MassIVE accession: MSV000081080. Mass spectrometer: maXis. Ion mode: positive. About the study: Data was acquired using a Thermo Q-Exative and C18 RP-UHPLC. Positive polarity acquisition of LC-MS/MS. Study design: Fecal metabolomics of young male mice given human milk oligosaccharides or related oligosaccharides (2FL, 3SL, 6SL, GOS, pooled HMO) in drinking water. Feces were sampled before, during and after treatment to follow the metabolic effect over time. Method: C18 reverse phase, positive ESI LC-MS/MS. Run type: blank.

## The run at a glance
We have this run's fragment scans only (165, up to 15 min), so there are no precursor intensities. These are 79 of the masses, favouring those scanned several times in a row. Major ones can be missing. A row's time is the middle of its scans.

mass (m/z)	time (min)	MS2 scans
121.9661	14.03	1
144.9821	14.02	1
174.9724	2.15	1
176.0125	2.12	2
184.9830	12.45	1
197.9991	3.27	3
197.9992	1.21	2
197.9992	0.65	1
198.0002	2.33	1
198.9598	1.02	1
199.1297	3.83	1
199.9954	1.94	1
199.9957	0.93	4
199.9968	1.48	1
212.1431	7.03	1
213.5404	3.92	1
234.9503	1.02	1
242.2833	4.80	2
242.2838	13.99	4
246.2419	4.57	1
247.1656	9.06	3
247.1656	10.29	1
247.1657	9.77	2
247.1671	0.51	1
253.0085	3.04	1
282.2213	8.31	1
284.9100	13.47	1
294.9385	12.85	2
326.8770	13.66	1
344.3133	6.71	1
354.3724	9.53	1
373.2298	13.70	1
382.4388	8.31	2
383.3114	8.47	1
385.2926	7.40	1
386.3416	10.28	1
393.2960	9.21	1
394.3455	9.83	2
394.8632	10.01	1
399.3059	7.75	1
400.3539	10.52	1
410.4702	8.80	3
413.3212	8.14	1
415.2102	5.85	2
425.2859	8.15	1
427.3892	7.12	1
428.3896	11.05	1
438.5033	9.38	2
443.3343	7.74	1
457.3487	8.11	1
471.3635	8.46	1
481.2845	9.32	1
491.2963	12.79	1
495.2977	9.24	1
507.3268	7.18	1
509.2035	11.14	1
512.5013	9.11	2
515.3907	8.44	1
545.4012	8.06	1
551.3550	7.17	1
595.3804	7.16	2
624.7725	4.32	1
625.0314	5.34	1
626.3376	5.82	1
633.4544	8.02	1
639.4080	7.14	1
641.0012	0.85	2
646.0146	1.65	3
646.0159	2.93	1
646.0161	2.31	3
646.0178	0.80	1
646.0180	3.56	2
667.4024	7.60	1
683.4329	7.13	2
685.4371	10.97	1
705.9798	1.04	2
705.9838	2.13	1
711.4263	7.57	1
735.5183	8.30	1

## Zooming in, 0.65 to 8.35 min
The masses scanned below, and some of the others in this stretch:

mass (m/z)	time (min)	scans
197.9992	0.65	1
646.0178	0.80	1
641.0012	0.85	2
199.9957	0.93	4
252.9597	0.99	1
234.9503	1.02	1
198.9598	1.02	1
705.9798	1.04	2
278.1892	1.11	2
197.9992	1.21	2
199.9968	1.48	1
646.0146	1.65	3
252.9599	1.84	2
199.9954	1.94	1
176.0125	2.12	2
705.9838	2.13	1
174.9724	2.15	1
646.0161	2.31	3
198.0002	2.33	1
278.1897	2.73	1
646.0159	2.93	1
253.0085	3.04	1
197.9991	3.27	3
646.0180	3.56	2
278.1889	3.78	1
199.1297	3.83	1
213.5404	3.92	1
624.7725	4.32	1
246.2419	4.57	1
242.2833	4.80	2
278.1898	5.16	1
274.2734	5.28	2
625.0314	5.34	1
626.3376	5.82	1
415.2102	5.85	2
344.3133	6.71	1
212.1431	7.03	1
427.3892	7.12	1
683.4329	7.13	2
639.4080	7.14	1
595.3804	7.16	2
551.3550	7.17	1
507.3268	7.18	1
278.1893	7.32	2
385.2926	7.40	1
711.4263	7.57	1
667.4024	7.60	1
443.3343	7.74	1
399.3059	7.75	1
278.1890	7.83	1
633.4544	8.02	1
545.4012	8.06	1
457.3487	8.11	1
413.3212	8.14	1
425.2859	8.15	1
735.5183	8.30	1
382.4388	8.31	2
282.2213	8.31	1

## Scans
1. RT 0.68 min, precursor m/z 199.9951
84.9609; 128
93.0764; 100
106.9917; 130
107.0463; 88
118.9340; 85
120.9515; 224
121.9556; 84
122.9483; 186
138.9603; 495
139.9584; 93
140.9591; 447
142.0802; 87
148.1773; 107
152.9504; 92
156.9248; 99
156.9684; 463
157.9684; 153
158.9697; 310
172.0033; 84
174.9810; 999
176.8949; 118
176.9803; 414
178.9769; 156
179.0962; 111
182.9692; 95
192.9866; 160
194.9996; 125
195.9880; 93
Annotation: Reads as inorganic or metal-containing ion. A better scan would help confirm this. (p = 0.75)

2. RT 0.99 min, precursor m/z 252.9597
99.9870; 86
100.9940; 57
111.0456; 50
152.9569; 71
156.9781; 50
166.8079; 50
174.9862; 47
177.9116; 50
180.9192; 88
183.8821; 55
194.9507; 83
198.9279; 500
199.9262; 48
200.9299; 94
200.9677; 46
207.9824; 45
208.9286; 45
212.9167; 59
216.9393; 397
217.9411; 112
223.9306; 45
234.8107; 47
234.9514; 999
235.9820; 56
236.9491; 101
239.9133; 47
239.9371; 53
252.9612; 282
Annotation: Reads as inorganic or metal-containing ion. A better scan would help confirm this. (p = 0.78)

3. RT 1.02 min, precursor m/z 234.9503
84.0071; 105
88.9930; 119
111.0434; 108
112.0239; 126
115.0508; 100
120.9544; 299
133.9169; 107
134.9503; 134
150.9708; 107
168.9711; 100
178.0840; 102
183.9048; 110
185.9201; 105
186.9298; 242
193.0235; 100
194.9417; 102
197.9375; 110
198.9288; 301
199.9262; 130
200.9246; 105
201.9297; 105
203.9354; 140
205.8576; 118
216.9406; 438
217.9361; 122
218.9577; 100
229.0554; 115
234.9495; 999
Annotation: Precursor loses H2O to 216.9406, 2 H2O to 198.9288. No confident formula. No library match.

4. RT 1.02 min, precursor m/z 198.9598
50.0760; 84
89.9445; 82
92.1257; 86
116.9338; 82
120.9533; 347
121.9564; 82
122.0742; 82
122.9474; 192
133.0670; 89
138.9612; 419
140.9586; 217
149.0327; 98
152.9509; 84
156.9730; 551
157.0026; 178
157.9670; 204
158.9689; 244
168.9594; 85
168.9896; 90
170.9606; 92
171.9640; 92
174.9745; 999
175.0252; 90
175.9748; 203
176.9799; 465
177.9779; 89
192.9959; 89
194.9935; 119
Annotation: Reads as inorganic or metal-containing ion. A better scan would help confirm this. (p = 0.74)

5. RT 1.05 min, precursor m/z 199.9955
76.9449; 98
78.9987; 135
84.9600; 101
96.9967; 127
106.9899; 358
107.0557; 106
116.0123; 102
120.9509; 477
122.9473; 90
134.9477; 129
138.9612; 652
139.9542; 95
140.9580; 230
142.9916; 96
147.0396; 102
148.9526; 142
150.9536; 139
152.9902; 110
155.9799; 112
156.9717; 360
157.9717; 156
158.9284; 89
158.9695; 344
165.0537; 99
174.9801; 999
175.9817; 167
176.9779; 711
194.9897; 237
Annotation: Reads as inorganic or metal-containing ion. A better scan would help confirm this. (p = 0.76)

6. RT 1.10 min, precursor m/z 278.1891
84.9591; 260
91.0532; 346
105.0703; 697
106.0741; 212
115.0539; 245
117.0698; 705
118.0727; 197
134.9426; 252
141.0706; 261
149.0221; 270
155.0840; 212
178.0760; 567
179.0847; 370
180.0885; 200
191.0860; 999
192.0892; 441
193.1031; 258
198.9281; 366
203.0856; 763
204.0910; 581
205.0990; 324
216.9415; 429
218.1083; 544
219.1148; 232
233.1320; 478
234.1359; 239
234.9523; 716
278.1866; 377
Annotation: The ion is C20H24N+. A better scan would help confirm this. Much of the strong signal is not assigned to this ion.

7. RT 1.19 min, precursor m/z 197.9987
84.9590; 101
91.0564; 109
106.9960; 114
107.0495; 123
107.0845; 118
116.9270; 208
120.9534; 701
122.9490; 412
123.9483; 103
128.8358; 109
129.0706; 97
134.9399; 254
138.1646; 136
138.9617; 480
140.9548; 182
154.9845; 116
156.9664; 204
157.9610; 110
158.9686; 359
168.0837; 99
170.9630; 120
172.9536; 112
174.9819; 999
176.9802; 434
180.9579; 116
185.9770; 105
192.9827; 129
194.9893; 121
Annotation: Reads as inorganic or metal-containing ion. A better scan would help confirm this. (p = 0.72)

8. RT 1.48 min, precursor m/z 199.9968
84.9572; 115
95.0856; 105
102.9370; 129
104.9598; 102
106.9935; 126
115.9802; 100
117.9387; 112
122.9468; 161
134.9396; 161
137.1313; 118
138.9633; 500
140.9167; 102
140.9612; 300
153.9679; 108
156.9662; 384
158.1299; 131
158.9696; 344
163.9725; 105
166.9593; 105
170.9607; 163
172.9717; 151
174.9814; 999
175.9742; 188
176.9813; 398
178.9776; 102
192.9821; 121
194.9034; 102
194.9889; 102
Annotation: Reads as inorganic or metal-containing ion. A better scan would help confirm this. (p = 0.78)

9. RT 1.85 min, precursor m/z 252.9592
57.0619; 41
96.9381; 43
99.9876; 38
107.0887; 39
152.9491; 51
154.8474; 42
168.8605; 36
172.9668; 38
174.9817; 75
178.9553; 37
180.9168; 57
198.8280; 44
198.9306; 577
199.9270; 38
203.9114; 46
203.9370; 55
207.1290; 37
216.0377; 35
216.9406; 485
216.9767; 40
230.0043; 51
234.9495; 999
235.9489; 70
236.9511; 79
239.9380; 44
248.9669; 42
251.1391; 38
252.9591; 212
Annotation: Reads as inorganic or metal-containing ion. (p = 0.80)

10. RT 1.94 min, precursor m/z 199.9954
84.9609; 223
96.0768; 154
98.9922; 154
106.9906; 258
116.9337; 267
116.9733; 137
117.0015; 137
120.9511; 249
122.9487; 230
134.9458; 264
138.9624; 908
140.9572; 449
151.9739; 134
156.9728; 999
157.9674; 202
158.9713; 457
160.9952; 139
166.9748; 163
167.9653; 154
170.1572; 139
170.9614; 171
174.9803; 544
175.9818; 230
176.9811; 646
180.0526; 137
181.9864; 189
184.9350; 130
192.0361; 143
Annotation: Reads as inorganic or metal-containing ion. A better scan would help confirm this. (p = 0.78)

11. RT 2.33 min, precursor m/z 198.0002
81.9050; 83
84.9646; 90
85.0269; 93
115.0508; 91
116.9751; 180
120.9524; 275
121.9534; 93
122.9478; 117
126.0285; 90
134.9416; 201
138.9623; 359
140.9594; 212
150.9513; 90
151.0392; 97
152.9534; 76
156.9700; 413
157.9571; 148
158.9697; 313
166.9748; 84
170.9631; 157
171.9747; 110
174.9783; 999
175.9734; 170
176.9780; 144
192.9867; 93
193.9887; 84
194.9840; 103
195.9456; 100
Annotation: Reads as inorganic or metal-containing ion. A better scan would help confirm this. (p = 0.78)

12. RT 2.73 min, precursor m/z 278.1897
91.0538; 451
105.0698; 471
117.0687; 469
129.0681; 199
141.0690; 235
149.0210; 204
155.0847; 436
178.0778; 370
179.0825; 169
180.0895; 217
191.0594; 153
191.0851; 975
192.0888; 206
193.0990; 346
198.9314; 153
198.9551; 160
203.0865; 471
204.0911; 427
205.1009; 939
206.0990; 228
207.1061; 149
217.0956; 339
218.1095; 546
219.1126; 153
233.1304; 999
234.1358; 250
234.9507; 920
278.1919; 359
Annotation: The ion is C20H24N+. A better scan would help confirm this. Much of the strong signal is not assigned to this ion.

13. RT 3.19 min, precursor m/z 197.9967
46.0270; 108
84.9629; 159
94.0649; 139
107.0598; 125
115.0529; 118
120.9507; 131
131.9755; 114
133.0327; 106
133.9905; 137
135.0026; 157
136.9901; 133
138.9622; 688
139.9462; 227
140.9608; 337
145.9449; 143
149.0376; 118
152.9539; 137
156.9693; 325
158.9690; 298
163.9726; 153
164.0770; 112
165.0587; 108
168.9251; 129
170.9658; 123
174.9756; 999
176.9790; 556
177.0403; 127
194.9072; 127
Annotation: No confident formula. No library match.

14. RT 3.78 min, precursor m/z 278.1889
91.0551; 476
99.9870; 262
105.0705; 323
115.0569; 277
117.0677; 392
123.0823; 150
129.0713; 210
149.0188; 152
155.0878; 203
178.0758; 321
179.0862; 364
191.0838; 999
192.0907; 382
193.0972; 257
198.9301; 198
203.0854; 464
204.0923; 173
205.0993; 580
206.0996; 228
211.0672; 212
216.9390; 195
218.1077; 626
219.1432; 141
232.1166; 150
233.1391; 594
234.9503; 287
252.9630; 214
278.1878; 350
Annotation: The ion is C20H24N+. Much of the strong signal is not assigned to this ion.

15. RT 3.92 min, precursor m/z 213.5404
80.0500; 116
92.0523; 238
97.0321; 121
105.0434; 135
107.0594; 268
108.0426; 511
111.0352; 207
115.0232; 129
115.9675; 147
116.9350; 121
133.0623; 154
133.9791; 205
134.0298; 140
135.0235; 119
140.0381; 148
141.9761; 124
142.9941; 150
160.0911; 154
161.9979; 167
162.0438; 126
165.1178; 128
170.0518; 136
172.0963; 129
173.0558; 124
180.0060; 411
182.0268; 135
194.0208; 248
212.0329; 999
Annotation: No confident formula. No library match.

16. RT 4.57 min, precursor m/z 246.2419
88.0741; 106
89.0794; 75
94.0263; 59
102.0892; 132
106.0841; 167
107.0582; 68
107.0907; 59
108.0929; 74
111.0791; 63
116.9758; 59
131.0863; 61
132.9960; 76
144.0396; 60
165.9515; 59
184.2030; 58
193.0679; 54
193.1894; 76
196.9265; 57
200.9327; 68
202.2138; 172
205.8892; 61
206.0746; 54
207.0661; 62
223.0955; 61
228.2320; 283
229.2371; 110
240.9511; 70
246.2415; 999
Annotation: Best ion formula, uncertain: C14H32NO2+.

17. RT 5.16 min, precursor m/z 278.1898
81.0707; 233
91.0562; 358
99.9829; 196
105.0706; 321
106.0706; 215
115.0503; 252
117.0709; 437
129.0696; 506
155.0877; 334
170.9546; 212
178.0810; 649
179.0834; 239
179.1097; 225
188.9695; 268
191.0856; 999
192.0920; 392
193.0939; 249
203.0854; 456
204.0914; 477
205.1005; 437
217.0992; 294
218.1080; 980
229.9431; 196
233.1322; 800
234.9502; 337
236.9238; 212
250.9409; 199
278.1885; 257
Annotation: The ion is C20H24N+. Much of the strong signal is not assigned to this ion.

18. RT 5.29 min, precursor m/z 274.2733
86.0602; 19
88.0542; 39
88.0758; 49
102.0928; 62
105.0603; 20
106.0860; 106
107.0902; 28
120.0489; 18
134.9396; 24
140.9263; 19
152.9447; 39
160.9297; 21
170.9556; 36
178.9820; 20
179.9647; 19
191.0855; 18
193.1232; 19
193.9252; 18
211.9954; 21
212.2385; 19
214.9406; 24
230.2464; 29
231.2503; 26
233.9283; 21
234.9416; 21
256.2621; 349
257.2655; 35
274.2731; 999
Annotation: C16H36NO2+; most likely C16H35NO2 as [M+H]+. No structure assigned. (p = 0.78).
Fragment ions: m/z 86.0602 C4H8NO+; m/z 88.0758 C4H10NO+ (loss of C12H26O); m/z 106.0860 C4H12NO2+ (loss of C12H24); m/z 212.2385 C14H30N+ (loss of C2H6O2); m/z 230.2464 C14H32NO+ (loss of C2H4O); m/z 256.2621 C16H34NO+ (loss of H2O); m/z 274.2731 C16H36NO2+ (precursor)
Ranked candidates: Lauryldiethanolamine, CCCCCCCCCCCCN(CCO)CCO as [M+H]+ (0.23); Palmitic acid, CCCCCCCCCCCCCCCC(=O)O as [M+NH4]+ (0.12); none of these (0.65)

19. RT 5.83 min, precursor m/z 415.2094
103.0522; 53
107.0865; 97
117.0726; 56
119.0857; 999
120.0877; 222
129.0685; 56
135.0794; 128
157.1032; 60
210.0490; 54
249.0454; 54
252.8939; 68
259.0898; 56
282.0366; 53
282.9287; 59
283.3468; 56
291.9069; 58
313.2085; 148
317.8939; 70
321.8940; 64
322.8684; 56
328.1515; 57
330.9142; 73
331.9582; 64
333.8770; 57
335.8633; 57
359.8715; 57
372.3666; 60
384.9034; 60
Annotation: [M+Na]+ of C22H32O6; a weak lead is CC(=O)OCC(=CC(=O)O)CCC1C(C=O)=CC(O)C2C(C)(C)CCCC12C or something close to it. A better scan would help confirm this. (p = 0.54).
Fragment ions: m/z 107.0865 C8H11+; m/z 119.0857 C9H11+; m/z 135.0794 C9H11O+
Ranked candidates for C22H32O6 [M+Na]+: CC(=O)OCC(=CC(=O)O)CCC1C(C=O)=CC(O)C2C(C)(C)CCCC12C (0.34); none of these (0.66)

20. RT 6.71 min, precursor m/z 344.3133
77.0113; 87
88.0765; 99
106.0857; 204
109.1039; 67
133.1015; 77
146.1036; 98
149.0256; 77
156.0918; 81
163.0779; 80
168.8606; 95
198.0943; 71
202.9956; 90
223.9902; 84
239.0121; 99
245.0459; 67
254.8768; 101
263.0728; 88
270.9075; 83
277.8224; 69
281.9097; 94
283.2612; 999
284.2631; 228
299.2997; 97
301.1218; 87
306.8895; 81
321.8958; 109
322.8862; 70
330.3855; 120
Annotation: The ion is C20H42NO3+. A better scan would help confirm this. (p = 0.92).
Fragment ions: m/z 88.0765 C4H10NO+; m/z 106.0857 C4H12NO2+; m/z 133.1015 C10H13+; m/z 283.2612 C18H35O2+ (loss of C2H7NO)
Ranked candidates for C20H41NO3 [M+H]+: N,N-bis(2-hydroxyethyl)hexadecanamide, CCCCCCCCCCCCCCCC(=O)N(CCO)CCO (0.13); none of these (0.87)

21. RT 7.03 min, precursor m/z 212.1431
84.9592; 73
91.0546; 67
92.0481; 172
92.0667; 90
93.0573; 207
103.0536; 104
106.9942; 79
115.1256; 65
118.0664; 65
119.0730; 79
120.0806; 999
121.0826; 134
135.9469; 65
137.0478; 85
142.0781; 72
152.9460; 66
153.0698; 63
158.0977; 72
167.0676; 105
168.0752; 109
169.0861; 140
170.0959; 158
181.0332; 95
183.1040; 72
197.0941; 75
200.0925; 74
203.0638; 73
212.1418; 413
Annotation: C15H18N+; most likely C15H17N as [M+H]+. No structure assigned. (p = 0.82).
Fragment ions: m/z 91.0546 C7H7+ (loss of C8H11N); m/z 103.0536 C8H7+ (loss of C7H11N); m/z 118.0664 C8H8N+ (loss of C7H10); m/z 120.0806 C8H10N+ (loss of C7H8); m/z 153.0698 C12H9+ (loss of C3H9N); m/z 158.0977 C11H12N+ (loss of C4H6); m/z 170.0959 C12H12N+ (loss of C3H6); m/z 212.1418 C15H18N+ (precursor)
Ranked candidates for C15H17N [M+H]+: N-phenyl-4-propan-2-ylaniline, CC(C)c1ccc(Nc2ccccc2)cc1 (0.37); none of these (0.63)

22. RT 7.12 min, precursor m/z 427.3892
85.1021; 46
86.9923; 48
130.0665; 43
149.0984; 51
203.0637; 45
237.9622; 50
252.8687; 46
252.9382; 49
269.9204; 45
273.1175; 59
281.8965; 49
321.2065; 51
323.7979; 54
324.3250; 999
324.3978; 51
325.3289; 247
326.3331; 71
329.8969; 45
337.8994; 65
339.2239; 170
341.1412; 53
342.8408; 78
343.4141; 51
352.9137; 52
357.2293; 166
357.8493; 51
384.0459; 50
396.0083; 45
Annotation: Best ion formula, uncertain: C25H51N2O3+. (p = 0.54).
Fragment ions: m/z 85.1021 C6H13+; m/z 324.3250 C21H42NO+ (loss of C4H9NO2)
Ranked candidates for C25H50N2O3 [M+H]+: carboxymethyl-dimethyl-[3-(octadecanoylamino)propyl]azanium, CCCCCCCCCCCCCCCCCC(=O)NCCC[N+](C)(C)CC(=O)[O-] (0.39); none of these (0.61)

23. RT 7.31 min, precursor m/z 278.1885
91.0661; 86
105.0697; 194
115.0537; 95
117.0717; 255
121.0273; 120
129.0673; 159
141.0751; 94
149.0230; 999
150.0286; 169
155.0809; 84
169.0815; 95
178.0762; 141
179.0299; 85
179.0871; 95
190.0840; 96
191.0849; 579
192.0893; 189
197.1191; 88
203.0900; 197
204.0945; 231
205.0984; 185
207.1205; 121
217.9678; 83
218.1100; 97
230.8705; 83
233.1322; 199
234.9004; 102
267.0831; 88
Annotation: The ion is C20H24N+. A better scan would help confirm this. Much of the strong signal is not assigned to this ion.

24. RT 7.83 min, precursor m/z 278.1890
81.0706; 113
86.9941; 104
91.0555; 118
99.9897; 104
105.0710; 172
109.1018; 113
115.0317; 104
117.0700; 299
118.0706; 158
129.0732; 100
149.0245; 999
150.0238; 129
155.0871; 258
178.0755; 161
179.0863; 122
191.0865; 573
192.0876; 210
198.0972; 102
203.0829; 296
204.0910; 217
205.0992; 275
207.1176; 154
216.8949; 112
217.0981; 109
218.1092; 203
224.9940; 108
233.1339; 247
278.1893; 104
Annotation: The ion is C20H24N+.

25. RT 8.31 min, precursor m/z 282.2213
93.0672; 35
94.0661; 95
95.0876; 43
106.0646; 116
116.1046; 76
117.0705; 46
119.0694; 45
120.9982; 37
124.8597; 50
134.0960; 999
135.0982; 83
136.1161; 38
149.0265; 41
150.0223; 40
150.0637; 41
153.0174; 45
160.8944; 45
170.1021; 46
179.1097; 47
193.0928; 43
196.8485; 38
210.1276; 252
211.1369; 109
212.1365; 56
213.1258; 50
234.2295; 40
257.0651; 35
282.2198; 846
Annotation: [M+H]+ of C20H27N; probably DBDPA, CC(C)(C)c1ccc(Nc2ccc(C(C)(C)C)cc2)cc1 or a near isomer. (p = 0.76). Likely class: Benzene and substituted derivatives.
Fragment ions: m/z 94.0661 C6H8N+ (loss of C14H20); m/z 106.0646 C7H8N+ (loss of C13H20); m/z 117.0705 C9H9+ (loss of C11H19N); m/z 134.0960 C9H12N+ (loss of C11H16); m/z 210.1276 C15H16N+ (loss of C5H12); m/z 282.2198 C20H28N+ (precursor)
Ranked candidates for C20H27N [M+H]+: DBDPA, CC(C)(C)c1ccc(Nc2ccc(C(C)(C)C)cc2)cc1 (0.47); N-phenyl-4-(2,4,4-trimethylpentan-2-yl)aniline, CC(C)(C)CC(C)(C)c1ccc(Nc2ccccc2)cc1 (0.17); none of these (0.36)

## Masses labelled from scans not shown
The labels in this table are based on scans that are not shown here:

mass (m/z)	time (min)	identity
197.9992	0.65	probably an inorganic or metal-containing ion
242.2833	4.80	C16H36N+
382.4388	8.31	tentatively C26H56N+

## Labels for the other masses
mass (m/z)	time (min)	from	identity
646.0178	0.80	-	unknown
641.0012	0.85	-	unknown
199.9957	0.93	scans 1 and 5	probably an inorganic or metal-containing ion
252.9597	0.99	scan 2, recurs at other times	probably an inorganic or metal-containing ion (perhaps background, or a peak's tail)
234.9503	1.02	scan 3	unknown
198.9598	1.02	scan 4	probably an inorganic or metal-containing ion
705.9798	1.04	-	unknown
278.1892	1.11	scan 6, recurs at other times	probably C20H24N+ (the spectrum may be mixed) (perhaps background, or a peak's tail)
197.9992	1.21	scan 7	probably an inorganic or metal-containing ion
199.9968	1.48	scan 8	probably an inorganic or metal-containing ion
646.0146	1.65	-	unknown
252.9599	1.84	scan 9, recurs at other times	probably an inorganic or metal-containing ion (perhaps background, or a peak's tail)
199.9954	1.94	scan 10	probably an inorganic or metal-containing ion
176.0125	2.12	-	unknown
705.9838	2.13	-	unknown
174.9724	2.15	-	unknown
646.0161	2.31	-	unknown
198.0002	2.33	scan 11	probably an inorganic or metal-containing ion
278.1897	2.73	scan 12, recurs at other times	probably C20H24N+ (the spectrum may be mixed) (perhaps background, or a peak's tail)
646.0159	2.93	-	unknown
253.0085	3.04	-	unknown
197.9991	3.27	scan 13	unknown
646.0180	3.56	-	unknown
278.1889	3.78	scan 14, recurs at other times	probably C20H24N+ (the spectrum may be mixed) (perhaps background, or a peak's tail)
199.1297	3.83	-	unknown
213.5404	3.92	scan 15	unknown
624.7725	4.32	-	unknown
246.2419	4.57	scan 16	tentatively C14H32NO2+
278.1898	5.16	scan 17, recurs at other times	probably C20H24N+ (the spectrum may be mixed) (perhaps background, or a peak's tail)
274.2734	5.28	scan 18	probably C16H35NO2 [M+H]+
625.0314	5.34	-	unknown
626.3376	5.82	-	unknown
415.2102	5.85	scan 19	tentatively CC(=O)OCC(=CC(=O)O)CCC1C(C=O)=CC(O)C2C(C)(C)CCCC12C or an isomer, C22H32O6 [M+Na]+
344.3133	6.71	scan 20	probably C20H42NO3+
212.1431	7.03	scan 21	probably C15H17N [M+H]+
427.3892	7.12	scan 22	tentatively C25H51N2O3+
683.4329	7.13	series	likely a PEG-type polymer or detergent, in a series with steps of C2H4O
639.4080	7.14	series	likely a PEG-type polymer or detergent, in a series with steps of C2H4O
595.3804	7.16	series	likely a PEG-type polymer or detergent, in a series with steps of C2H4O
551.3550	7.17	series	likely a PEG-type polymer or detergent, in a series with steps of C2H4O
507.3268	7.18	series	likely a PEG-type polymer or detergent, in a series with steps of C2H4O
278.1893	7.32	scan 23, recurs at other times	probably C20H24N+ (the spectrum may be mixed) (perhaps background, or a peak's tail)
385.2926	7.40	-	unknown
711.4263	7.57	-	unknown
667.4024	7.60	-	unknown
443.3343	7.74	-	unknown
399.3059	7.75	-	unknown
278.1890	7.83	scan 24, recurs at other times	probably C20H24N+ (perhaps background, or a peak's tail)
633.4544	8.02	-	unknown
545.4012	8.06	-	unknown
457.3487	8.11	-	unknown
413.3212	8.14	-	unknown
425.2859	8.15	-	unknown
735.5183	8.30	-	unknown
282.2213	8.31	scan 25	likely DBDPA or an isomer, C20H27N [M+H]+, usually a lab contaminant